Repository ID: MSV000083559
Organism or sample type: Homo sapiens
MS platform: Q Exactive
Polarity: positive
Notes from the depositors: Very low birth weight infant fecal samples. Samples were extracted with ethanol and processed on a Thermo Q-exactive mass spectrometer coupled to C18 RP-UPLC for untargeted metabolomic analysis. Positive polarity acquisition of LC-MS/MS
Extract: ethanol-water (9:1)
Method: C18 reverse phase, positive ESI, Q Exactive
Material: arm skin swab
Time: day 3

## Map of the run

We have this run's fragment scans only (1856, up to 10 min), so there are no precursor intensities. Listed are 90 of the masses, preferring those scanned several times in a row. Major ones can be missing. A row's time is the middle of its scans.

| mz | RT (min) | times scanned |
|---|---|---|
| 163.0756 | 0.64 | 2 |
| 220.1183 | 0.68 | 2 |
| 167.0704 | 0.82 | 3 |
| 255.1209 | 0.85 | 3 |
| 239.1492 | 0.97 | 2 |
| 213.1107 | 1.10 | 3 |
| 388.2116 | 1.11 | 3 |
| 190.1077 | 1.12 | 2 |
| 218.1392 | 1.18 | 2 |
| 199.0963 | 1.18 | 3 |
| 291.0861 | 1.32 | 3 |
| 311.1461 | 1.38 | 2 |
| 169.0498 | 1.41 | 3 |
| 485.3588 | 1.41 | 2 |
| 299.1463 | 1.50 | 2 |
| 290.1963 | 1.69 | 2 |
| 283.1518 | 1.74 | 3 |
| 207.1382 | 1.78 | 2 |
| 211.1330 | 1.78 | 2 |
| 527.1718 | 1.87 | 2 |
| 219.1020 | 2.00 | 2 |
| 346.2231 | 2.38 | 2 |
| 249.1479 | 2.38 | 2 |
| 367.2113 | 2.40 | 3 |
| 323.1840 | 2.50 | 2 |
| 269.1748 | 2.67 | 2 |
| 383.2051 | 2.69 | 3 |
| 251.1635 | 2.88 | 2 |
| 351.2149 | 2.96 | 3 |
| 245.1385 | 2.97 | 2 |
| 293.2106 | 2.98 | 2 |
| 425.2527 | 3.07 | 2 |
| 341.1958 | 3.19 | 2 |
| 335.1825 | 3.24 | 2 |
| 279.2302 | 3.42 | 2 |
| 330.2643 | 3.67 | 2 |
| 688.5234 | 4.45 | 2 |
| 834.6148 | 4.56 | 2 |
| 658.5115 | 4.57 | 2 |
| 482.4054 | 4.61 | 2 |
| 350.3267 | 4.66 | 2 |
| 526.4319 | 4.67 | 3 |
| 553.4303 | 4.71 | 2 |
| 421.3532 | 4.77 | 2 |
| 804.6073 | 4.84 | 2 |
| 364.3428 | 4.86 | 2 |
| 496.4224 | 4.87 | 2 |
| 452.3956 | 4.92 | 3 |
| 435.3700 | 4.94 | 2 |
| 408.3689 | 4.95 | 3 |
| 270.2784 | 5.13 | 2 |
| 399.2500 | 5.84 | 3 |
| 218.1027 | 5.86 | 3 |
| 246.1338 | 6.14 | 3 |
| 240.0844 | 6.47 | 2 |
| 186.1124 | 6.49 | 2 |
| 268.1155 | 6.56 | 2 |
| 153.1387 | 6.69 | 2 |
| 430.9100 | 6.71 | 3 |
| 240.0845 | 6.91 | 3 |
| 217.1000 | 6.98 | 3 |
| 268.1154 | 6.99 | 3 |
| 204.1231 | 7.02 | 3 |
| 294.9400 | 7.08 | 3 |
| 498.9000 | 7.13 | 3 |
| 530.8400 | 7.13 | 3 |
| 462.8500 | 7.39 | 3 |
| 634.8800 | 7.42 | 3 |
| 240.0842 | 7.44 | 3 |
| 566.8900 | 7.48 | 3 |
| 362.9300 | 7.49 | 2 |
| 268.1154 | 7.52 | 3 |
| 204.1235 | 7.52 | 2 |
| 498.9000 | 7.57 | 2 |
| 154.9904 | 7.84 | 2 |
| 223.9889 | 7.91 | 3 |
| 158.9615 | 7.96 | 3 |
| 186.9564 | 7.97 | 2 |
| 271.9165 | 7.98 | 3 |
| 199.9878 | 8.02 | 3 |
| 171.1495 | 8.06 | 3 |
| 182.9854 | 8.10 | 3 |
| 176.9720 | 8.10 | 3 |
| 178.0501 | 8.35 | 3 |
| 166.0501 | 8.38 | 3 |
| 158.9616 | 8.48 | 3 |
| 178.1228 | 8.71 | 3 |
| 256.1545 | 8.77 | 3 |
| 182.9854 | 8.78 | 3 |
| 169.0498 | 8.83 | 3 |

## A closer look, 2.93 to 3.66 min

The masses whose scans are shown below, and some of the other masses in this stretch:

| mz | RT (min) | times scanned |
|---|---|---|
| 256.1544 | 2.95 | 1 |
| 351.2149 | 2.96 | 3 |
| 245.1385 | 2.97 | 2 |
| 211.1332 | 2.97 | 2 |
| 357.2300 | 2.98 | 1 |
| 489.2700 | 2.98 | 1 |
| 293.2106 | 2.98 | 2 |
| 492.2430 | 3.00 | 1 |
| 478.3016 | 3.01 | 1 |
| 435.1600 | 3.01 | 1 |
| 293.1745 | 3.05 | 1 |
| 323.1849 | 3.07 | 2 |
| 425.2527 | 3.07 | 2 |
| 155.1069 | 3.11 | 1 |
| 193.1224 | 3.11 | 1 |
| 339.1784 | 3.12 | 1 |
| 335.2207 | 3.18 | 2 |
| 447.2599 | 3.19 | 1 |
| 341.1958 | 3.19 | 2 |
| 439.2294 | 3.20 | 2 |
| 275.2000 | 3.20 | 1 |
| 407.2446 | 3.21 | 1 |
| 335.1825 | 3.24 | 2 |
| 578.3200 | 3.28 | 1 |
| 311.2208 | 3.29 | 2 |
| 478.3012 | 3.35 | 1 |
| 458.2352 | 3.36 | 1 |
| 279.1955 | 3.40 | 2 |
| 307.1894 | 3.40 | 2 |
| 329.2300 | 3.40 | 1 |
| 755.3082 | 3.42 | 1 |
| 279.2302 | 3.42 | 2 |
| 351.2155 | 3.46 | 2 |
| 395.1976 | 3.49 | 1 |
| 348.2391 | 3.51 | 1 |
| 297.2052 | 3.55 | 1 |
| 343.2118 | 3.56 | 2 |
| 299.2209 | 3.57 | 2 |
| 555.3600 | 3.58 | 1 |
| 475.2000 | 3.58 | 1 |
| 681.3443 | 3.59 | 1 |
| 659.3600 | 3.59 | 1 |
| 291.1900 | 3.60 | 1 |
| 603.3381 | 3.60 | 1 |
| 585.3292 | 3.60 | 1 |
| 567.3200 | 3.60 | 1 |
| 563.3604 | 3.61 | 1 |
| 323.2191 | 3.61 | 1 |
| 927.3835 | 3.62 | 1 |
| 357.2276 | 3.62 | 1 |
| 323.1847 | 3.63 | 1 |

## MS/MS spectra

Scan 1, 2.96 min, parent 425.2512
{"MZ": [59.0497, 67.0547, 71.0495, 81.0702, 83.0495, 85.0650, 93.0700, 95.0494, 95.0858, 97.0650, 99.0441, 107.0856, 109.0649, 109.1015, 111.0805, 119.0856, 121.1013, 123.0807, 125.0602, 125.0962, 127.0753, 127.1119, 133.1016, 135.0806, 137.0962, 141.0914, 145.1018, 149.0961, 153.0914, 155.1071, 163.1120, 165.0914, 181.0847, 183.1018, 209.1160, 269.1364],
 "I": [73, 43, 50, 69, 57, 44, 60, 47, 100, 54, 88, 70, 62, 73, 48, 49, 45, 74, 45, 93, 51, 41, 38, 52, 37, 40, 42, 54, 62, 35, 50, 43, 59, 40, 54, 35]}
Ion C21H38NaO7+, likely [M+Na]+ of C21H38O7; structure open. This ion alone may not settle the call.
Peaks: 59.0497 = C3H7O+; 67.0547 = C5H7+; 71.0495 = C4H7O+; 81.0702 = C6H9+; 83.0495 = C5H7O+; 85.0650 = C5H9O+; 93.0700 = C7H9+; 95.0494 = C6H7O+; 95.0858 = C7H11+; 97.0650 = C6H9O+; 99.0441 = C5H7O2+; 107.0856 = C8H11+; 109.0649 = C7H9O+; 109.1015 = C8H13+; 111.0805 = C7H11O+; 119.0856 = C9H11+; 121.1013 = C9H13+; 125.0602 = C7H9O2+; 127.0753 = C7H11O2+; 127.1119 = C8H15O+; 133.1016 = C10H13+; 135.0806 = C9H11O+; 137.0962 = C9H13O+; 141.0914 = C8H13O2+; 145.1018 = C11H13+; 149.0961 = C10H13O+; 153.0914 = C9H13O2+; 155.1071 = C9H15O2+; 163.1120 = C11H15O+; 165.0914 = C10H13O2+; 181.0847 = C8H14NaO3+; 183.1018 = C10H15O3+; 209.1160 = C10H18NaO3+; 269.1364 = C12H22NaO5+

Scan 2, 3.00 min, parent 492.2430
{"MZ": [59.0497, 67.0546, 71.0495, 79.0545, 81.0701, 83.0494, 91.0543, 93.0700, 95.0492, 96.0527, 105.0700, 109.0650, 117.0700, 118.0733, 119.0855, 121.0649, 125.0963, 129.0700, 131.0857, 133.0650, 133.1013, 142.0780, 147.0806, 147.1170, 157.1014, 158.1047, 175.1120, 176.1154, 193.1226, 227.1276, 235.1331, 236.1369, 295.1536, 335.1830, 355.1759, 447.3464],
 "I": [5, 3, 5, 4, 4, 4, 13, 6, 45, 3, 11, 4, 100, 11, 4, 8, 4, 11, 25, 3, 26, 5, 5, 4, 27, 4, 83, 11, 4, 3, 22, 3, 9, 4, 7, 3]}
Ion C22H38NO11+, likely [M+NH4]+ of C22H34O11; structure open.
Peaks: 59.0497 = C3H7O+; 71.0495 = C4H7O+; 79.0545 = C6H7+; 91.0543 = C7H7+; 93.0700 = C7H9+; 95.0492 = C6H7O+; 105.0700 = C8H9+; 117.0700 = C9H9+; 121.0649 = C8H9O+; 129.0700 = C10H9+; 131.0857 = C10H11+; 133.1013 = C10H13+; 147.0806 = C10H11O+; 157.1014 = C12H13+; 175.1120 = C12H15O+; 235.1331 = C14H19O3+; 295.1536 = C16H23O5+; 355.1759 = C18H27O7+

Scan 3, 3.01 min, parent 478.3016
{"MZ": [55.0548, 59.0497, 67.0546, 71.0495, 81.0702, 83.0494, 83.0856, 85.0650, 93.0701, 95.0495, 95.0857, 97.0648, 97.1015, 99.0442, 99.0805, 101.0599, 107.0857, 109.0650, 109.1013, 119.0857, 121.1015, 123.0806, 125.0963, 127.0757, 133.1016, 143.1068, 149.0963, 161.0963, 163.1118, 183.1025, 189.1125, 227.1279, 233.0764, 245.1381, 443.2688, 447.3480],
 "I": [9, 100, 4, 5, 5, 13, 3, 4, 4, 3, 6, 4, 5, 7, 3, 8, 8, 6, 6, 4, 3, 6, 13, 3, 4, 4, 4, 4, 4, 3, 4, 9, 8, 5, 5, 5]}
Ion C23H44NO9+, likely [M+NH4]+ of C23H40O9; structure open.
Peaks: 55.0548 = C4H7+; 59.0497 = C3H7O+; 67.0546 = C5H7+; 71.0495 = C4H7O+; 81.0702 = C6H9+; 83.0494 = C5H7O+; 85.0650 = C5H9O+; 95.0857 = C7H11+; 97.1015 = C7H13+; 99.0442 = C5H7O2+; 101.0599 = C5H9O2+; 107.0857 = C8H11+; 109.0650 = C7H9O+; 109.1013 = C8H13+; 133.1016 = C10H13+; 189.1125 = C9H17O4+; 227.1279 = C12H19O4+; 245.1381 = C12H21O5+

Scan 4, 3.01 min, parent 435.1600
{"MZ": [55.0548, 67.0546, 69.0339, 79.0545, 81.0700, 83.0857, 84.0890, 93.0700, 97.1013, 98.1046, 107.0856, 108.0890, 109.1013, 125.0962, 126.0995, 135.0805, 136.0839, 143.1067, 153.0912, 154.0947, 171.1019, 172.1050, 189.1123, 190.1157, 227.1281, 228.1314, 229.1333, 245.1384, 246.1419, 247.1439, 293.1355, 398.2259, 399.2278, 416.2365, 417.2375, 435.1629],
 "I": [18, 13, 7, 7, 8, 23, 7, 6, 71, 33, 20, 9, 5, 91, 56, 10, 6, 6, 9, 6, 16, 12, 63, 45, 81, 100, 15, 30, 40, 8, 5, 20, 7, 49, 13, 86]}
Low-mass fragments fit 107.0856 C8H11+, 97.1013 C7H13+, 93.0700 C7H9+, 83.0857 C6H11+, 81.0700 C6H9+, 79.0545 C6H7+, 67.0546 C5H7+, 55.0548 C4H7+. No confident formula. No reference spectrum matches.

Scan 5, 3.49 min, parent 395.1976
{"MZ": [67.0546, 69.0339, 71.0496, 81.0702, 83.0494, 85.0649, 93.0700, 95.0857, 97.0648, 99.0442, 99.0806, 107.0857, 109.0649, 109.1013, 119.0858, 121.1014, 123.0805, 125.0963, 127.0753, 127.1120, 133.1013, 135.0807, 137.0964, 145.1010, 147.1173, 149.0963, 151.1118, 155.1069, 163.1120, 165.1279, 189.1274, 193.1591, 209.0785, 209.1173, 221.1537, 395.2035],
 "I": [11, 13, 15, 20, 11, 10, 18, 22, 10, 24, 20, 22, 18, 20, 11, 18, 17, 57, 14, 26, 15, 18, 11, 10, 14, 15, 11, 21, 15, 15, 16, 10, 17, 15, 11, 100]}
Low-mass fragments fit 147.1173 C11H15+, 145.1010 C11H13+, 133.1013 C10H13+, 121.1014 C9H13+, 119.0858 C9H11+, 109.1013 C8H13+, 107.0857 C8H11+, 95.0857 C7H11+, 93.0700 C7H9+, 81.0702 C6H9+, 67.0546 C5H7+. Formula candidates: C23H27N2O4+ 0.21. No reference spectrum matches.

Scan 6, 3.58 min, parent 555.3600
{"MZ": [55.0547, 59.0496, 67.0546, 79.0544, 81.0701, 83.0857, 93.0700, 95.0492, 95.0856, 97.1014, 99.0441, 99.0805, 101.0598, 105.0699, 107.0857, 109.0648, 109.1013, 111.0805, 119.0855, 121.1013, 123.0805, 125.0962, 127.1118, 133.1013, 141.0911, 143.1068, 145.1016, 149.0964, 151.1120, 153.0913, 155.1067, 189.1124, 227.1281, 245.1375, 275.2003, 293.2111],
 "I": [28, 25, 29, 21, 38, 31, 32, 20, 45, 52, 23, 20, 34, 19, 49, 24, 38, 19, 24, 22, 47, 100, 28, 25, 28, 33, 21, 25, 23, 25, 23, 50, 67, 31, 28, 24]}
Low-mass fragments fit 145.1016 C11H13+, 133.1013 C10H13+, 121.1013 C9H13+, 119.0855 C9H11+, 109.1013 C8H13+, 107.0857 C8H11+, 105.0699 C8H9+, 97.1014 C7H13+, 95.0856 C7H11+, 93.0700 C7H9+, 83.0857 C6H11+, 81.0701 C6H9+, 79.0544 C6H7+, 67.0546 C5H7+, 59.0496 C3H7O+, 55.0547 C4H7+. No confident formula. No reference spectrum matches.

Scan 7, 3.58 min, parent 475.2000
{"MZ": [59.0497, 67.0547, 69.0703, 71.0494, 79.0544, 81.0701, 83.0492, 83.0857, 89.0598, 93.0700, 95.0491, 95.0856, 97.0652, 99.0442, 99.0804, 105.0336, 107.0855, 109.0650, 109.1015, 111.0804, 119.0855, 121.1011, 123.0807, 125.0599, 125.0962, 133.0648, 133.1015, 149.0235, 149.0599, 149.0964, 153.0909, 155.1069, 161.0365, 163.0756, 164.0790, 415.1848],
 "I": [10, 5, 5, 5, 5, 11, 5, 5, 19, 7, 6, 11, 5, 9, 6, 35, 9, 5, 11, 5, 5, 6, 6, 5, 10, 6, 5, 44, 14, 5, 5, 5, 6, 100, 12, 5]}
Ion C25H31O9+, likely [M+H]+ of C25H30O9; structure open.
Structure candidates for C25H30O9 [M+H]+, most likely first: 0.16 O=C(OCCOCCOCCOCCOCCOC(=O)c1ccccc1)C(=O)c1ccccc1; 0.84 other
Peaks: 59.0497 = C3H7O+; 67.0547 = C5H7+; 69.0703 = C5H9+; 71.0494 = C4H7O+; 79.0544 = C6H7+; 81.0701 = C6H9+; 83.0492 = C5H7O+; 83.0857 = C6H11+; 89.0598 = C4H9O2+; 93.0700 = C7H9+; 95.0491 = C6H7O+; 95.0856 = C7H11+; 97.0652 = C6H9O+; 99.0442 = C5H7O2+; 99.0804 = C6H11O+; 105.0336 = C7H5O+; 107.0855 = C8H11+; 109.0650 = C7H9O+; 109.1015 = C8H13+; 111.0804 = C7H11O+; 119.0855 = C9H11+; 121.1011 = C9H13+; 125.0599 = C7H9O2+; 133.0648 = C9H9O+; 133.1015 = C10H13+; 149.0235 = C8H5O3+; 149.0599 = C9H9O2+; 149.0964 = C10H13O+; 153.0909 = C9H13O2+; 155.1069 = C9H15O2+; 163.0756 = C10H11O2+

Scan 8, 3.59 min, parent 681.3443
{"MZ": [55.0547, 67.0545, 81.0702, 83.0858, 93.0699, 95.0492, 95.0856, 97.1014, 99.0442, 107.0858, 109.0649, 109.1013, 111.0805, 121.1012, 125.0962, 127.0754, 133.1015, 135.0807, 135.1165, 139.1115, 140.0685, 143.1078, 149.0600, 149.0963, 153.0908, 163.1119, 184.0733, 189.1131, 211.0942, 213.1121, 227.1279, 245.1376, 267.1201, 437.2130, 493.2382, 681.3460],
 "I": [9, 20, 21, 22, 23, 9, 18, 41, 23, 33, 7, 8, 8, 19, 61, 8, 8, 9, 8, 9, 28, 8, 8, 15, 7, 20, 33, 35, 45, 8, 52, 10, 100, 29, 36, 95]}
Low-mass fragments fit 143.1078 C8H15O2+, 135.1165 C10H15+, 133.1015 C10H13+, 121.1012 C9H13+, 109.1013 C8H13+, 107.0858 C8H11+, 97.1014 C7H13+, 95.0856 C7H11+, 93.0699 C7H9+, 83.0858 C6H11+, 81.0702 C6H9+, 67.0545 C5H7+, 55.0547 C4H7+. No confident formula. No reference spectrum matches.

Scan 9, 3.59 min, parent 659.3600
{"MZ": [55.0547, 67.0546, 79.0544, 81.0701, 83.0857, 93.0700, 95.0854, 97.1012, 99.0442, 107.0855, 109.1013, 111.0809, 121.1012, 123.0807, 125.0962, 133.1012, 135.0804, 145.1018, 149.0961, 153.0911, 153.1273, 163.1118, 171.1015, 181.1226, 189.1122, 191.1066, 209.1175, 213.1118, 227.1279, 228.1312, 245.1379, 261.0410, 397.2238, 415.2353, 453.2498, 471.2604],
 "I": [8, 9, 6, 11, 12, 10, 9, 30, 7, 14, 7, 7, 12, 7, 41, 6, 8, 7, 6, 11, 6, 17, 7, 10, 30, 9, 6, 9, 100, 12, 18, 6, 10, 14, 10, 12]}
Low-mass fragments fit 145.1018 C11H13+, 133.1012 C10H13+, 121.1012 C9H13+, 109.1013 C8H13+, 107.0855 C8H11+, 97.1012 C7H13+, 95.0854 C7H11+, 93.0700 C7H9+, 83.0857 C6H11+, 81.0701 C6H9+, 79.0544 C6H7+, 67.0546 C5H7+, 55.0547 C4H7+. No confident formula. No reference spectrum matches.

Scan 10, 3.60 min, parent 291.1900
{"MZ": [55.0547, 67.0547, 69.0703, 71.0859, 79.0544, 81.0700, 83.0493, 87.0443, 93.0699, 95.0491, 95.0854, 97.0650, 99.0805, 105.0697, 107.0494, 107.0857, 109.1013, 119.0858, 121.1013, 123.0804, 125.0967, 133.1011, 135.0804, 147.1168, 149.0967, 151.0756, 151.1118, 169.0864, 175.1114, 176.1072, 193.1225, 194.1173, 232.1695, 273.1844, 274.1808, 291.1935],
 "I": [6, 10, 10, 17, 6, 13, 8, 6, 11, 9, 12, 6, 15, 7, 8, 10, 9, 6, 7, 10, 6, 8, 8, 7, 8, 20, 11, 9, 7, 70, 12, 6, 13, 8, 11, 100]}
Low-mass fragments fit 147.1168 C11H15+, 133.1011 C10H13+, 121.1013 C9H13+, 119.0858 C9H11+, 109.1013 C8H13+, 107.0857 C8H11+, 105.0697 C8H9+, 95.0854 C7H11+, 93.0699 C7H9+, 87.0443 C4H7O2+, 81.0700 C6H9+, 79.0544 C6H7+, 71.0859 C5H11+, 69.0703 C5H9+, 67.0547 C5H7+, 55.0547 C4H7+. Formula candidates: C13H27N2O5+ 0.11. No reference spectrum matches.

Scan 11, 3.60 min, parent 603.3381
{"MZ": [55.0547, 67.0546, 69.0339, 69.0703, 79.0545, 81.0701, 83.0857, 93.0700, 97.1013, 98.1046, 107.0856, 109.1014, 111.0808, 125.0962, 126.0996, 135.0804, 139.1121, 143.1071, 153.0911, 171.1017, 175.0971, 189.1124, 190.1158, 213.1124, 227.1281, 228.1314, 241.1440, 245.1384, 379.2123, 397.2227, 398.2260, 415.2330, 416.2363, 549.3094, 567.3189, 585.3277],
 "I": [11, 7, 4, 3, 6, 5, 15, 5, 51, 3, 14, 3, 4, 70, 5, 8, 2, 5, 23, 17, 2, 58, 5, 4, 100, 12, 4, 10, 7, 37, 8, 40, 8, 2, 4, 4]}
Ion formula probably C30H51O12+.
Peaks: 55.0547 = C4H7+; 67.0546 = C5H7+; 69.0339 = C4H5O+; 79.0545 = C6H7+; 81.0701 = C6H9+; 83.0857 = C6H11+; 93.0700 = C7H9+; 97.1013 = C7H13+; 107.0856 = C8H11+; 135.0804 = C9H11O+; 143.1071 = C8H15O2+; 153.0911 = C9H13O2+; 171.1017 = C9H15O3+; 189.1124 = C9H17O4+; 213.1124 = C11H17O4+; 227.1281 = C12H19O4+; 241.1440 = C13H21O4+; 245.1384 = C12H21O5+; 379.2123 = C21H31O6+; 397.2227 = C21H33O7+; 415.2330 = C21H35O8+; 567.3189 = C30H47O10+ loss of 2 H2O

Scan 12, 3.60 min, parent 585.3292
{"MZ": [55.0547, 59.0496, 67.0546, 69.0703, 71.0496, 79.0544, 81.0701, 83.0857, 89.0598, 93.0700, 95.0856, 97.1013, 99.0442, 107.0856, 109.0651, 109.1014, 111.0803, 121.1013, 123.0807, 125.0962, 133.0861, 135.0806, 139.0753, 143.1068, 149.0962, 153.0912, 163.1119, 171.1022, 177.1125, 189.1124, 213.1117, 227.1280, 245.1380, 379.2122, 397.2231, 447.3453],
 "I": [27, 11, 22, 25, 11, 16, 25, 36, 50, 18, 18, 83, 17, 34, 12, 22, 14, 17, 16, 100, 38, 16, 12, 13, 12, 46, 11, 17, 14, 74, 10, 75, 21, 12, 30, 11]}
Ion formula probably C30H49O11+.
Peaks: 55.0547 = C4H7+; 59.0496 = C3H7O+; 67.0546 = C5H7+; 69.0703 = C5H9+; 71.0496 = C4H7O+; 79.0544 = C6H7+; 81.0701 = C6H9+; 83.0857 = C6H11+; 89.0598 = C4H9O2+; 93.0700 = C7H9+; 95.0856 = C7H11+; 97.1013 = C7H13+; 99.0442 = C5H7O2+; 107.0856 = C8H11+; 109.0651 = C7H9O+; 109.1014 = C8H13+; 111.0803 = C7H11O+; 121.1013 = C9H13+; 133.0861 = C6H13O3+; 135.0806 = C9H11O+; 139.0753 = C8H11O2+; 143.1068 = C8H15O2+; 149.0962 = C10H13O+; 153.0912 = C9H13O2+; 163.1119 = C11H15O+; 171.1022 = C9H15O3+; 177.1125 = C8H17O4+; 189.1124 = C9H17O4+; 213.1117 = C11H17O4+; 227.1280 = C12H19O4+; 245.1380 = C12H21O5+; 379.2122 = C21H31O6+; 397.2231 = C21H33O7+

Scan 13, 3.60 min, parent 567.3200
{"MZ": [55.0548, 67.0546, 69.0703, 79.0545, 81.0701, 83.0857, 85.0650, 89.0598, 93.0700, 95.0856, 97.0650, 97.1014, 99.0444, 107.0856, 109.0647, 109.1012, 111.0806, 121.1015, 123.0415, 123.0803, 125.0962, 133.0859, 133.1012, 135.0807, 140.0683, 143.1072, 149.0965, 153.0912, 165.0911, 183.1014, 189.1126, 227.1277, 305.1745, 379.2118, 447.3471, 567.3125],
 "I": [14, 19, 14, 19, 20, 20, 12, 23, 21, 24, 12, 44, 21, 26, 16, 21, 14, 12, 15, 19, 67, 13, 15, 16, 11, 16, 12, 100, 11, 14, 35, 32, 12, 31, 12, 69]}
Ion formula probably C30H47O10+. This ion alone may not settle the call.
Peaks: 55.0548 = C4H7+; 67.0546 = C5H7+; 69.0703 = C5H9+; 79.0545 = C6H7+; 81.0701 = C6H9+; 83.0857 = C6H11+; 85.0650 = C5H9O+; 89.0598 = C4H9O2+; 93.0700 = C7H9+; 95.0856 = C7H11+; 97.0650 = C6H9O+; 97.1014 = C7H13+; 99.0444 = C5H7O2+; 107.0856 = C8H11+; 109.0647 = C7H9O+; 109.1012 = C8H13+; 111.0806 = C7H11O+; 121.1015 = C9H13+; 133.0859 = C6H13O3+; 133.1012 = C10H13+; 135.0807 = C9H11O+; 143.1072 = C8H15O2+; 149.0965 = C10H13O+; 153.0912 = C9H13O2+; 165.0911 = C10H13O2+; 183.1014 = C10H15O3+; 189.1126 = C9H17O4+; 227.1277 = C12H19O4+; 305.1745 = C18H25O4+; 379.2118 = C21H31O6+; 567.3125 = C30H47O10+ precursor

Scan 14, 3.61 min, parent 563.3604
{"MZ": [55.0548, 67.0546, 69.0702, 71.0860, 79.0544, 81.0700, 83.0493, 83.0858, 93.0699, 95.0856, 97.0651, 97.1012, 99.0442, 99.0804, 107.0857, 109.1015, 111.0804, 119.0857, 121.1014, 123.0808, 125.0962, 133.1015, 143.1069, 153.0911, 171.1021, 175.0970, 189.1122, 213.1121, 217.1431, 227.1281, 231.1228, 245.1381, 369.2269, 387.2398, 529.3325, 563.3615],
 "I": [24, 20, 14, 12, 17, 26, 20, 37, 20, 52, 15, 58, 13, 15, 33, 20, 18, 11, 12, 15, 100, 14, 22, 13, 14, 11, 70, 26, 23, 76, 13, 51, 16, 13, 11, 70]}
Low-mass fragments fit 133.1015 C10H13+, 121.1014 C9H13+, 119.0857 C9H11+, 109.1015 C8H13+, 107.0857 C8H11+, 97.1012 C7H13+, 95.0856 C7H11+, 93.0699 C7H9+, 83.0858 C6H11+, 81.0700 C6H9+, 79.0544 C6H7+, 71.0860 C5H11+, 69.0702 C5H9+, 67.0546 C5H7+, 55.0548 C4H7+. Formula candidates: C32H51O8+ 0.27. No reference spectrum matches.

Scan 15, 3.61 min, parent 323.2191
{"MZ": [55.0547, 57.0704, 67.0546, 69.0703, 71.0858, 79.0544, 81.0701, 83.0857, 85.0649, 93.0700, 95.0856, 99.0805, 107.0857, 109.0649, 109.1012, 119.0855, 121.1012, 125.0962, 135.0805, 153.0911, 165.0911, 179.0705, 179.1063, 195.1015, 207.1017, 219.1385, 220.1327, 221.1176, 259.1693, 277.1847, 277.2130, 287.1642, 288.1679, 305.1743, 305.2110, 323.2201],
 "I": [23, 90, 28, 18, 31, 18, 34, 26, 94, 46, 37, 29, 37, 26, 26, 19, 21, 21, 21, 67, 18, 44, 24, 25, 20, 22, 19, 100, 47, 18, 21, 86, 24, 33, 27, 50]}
Ion formula probably C19H31O4+.
Peaks: 55.0547 = C4H7+; 57.0704 = C4H9+; 67.0546 = C5H7+; 69.0703 = C5H9+; 71.0858 = C5H11+; 79.0544 = C6H7+; 81.0701 = C6H9+; 83.0857 = C6H11+; 85.0649 = C5H9O+; 93.0700 = C7H9+; 95.0856 = C7H11+; 99.0805 = C6H11O+; 107.0857 = C8H11+; 109.0649 = C7H9O+; 109.1012 = C8H13+; 119.0855 = C9H11+; 121.1012 = C9H13+; 135.0805 = C9H11O+; 153.0911 = C9H13O2+; 165.0911 = C10H13O2+; 179.0705 = C10H11O3+; 179.1063 = C11H15O2+; 195.1015 = C11H15O3+; 207.1017 = C12H15O3+; 219.1385 = C14H19O2+; 221.1176 = C13H17O3+; 259.1693 = C17H23O2+; 305.2110 = C19H29O3+ loss of H2O; 323.2201 = C19H31O4+ precursor

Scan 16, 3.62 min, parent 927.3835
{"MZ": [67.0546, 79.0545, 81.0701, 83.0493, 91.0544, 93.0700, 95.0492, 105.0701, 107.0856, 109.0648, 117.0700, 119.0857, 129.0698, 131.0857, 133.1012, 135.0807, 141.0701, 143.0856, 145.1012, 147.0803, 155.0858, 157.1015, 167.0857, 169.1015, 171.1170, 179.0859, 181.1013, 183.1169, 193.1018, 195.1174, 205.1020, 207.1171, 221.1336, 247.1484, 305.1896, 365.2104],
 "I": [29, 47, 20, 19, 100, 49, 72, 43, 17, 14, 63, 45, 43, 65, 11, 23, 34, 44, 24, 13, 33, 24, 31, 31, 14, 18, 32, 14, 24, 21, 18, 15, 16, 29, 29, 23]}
Low-mass fragments fit 171.1170 C13H15+, 169.1015 C13H13+, 157.1015 C12H13+, 155.0858 C12H11+, 145.1012 C11H13+, 143.0856 C11H11+, 141.0701 C11H9+, 133.1012 C10H13+, 131.0857 C10H11+, 129.0698 C10H9+, 119.0857 C9H11+, 117.0700 C9H9+, 107.0856 C8H11+, 105.0701 C8H9+, 93.0700 C7H9+, 91.0544 C7H7+, 81.0701 C6H9+, 79.0545 C6H7+, 67.0546 C5H7+. Possible markers: 91.0544 (benzyl or tropylium). No confident formula. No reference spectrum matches.

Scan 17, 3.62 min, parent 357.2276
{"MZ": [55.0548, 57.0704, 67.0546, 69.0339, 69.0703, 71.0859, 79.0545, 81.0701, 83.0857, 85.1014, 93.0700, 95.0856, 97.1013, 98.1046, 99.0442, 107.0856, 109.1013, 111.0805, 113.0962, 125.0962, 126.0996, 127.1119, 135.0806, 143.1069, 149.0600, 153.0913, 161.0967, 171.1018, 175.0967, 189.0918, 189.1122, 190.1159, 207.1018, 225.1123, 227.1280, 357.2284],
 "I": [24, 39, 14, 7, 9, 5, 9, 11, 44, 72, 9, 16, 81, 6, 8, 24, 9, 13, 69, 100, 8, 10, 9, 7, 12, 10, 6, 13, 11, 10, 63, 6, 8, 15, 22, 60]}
Formula candidates: C19H33O6+ 0.74. If right, neutral C19H32O6, [M+H]+. Assuming C19H33O6+: assigned product ions: 227.1280 C12H19O4+, 225.1123 C12H17O4+, 189.1122 C9H17O4+, 189.0918 C12H13O2+, 175.0967 C8H15O4+, 171.1018 C9H15O3+, 161.0967 C11H13O+, 153.0913 C9H13O2+, 149.0600 C9H9O2+, 143.1069 C8H15O2+, 135.0806 C9H11O+, 127.1119 C8H15O+, 113.0962 C7H13O+, 111.0805 C7H11O+, 109.1013 C8H13+, 107.0856 C8H11+, 99.0442 C5H7O2+, 97.1013 C7H13+, 95.0856 C7H11+, 93.0700 C7H9+, 85.1014 C6H13+, 83.0857 C6H11+, 81.0701 C6H9+, 79.0545 C6H7+, 71.0859 C5H11+, 69.0703 C5H9+, 69.0339 C4H5O+, 67.0546 C5H7+, 57.0704 C4H9+, 55.0548 C4H7+. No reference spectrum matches.

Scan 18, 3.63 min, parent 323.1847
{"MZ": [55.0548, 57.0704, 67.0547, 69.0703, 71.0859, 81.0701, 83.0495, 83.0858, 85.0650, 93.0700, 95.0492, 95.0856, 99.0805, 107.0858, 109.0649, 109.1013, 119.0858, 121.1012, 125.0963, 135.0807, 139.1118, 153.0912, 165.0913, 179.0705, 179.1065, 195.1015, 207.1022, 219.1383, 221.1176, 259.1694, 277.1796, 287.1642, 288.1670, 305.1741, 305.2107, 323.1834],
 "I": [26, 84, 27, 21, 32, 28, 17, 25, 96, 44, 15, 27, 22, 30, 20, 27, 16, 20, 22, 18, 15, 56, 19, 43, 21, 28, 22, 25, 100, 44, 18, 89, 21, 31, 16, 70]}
Ion formula probably C18H27O5+. A better scan would help confirm this.
Peaks: 55.0548 = C4H7+; 57.0704 = C4H9+; 67.0547 = C5H7+; 69.0703 = C5H9+; 71.0859 = C5H11+; 81.0701 = C6H9+; 83.0495 = C5H7O+; 83.0858 = C6H11+; 85.0650 = C5H9O+; 93.0700 = C7H9+; 95.0492 = C6H7O+; 95.0856 = C7H11+; 99.0805 = C6H11O+; 107.0858 = C8H11+; 109.0649 = C7H9O+; 109.1013 = C8H13+; 119.0858 = C9H11+; 121.1012 = C9H13+; 135.0807 = C9H11O+; 139.1118 = C9H15O+; 153.0912 = C9H13O2+; 165.0913 = C10H13O2+; 179.0705 = C10H11O3+; 179.1065 = C11H15O2+; 195.1015 = C11H15O3+; 207.1022 = C12H15O3+; 219.1383 = C14H19O2+; 221.1176 = C13H17O3+; 259.1694 = C17H23O2+ loss of CH2O2 + H2O; 277.1796 = C17H25O3+ loss of CH2O2; 287.1642 = C18H23O3+ loss of 2 H2O; 305.1741 = C18H25O4+ loss of H2O; 323.1834 = C18H27O5+ precursor

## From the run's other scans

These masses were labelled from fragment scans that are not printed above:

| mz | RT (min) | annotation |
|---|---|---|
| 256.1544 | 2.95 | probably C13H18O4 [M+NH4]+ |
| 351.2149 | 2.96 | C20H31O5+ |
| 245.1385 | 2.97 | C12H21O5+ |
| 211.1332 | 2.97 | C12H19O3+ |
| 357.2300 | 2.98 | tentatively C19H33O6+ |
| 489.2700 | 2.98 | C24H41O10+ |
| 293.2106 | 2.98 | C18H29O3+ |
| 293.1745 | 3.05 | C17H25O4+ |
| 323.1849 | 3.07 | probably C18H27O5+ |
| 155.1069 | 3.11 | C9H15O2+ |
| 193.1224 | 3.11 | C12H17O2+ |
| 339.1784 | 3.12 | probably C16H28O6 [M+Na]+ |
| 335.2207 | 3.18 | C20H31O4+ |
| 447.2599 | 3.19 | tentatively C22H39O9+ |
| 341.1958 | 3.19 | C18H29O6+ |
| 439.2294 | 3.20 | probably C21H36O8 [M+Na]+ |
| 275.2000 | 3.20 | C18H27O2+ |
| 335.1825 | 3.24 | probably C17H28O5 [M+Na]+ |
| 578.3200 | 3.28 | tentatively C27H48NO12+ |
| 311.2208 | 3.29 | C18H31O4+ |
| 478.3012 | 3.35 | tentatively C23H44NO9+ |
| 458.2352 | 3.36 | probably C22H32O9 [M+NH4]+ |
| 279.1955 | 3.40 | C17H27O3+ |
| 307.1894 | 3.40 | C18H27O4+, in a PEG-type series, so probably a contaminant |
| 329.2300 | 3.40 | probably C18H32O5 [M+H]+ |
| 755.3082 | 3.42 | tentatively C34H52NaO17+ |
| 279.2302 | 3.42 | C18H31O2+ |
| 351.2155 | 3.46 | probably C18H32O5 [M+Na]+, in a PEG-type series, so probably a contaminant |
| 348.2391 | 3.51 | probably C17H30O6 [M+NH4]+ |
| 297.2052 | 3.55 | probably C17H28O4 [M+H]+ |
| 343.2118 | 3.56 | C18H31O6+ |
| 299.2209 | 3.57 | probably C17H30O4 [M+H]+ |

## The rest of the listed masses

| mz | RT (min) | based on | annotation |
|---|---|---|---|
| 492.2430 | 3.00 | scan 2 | probably C22H34O11 [M+NH4]+ |
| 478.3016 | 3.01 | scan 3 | probably C23H40O9 [M+NH4]+ |
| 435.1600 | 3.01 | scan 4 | unassigned |
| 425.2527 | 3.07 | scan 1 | probably C21H38O7 [M+Na]+ |
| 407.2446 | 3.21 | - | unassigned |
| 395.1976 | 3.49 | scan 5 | unassigned |
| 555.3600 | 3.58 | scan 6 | unassigned |
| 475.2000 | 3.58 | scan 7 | probably C25H30O9 [M+H]+ |
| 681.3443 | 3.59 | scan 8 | unassigned |
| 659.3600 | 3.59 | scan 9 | unassigned |
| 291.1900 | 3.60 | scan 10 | unassigned |
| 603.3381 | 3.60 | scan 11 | tentatively C30H51O12+ |
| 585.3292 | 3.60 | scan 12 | tentatively C30H49O11+ |
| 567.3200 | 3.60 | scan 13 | tentatively C30H47O10+ |
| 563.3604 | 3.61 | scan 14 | unassigned |
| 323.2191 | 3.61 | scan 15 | tentatively C19H31O4+ |
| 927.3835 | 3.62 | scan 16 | unassigned |
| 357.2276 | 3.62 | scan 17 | unassigned |
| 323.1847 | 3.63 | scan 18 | tentatively C18H27O5+ |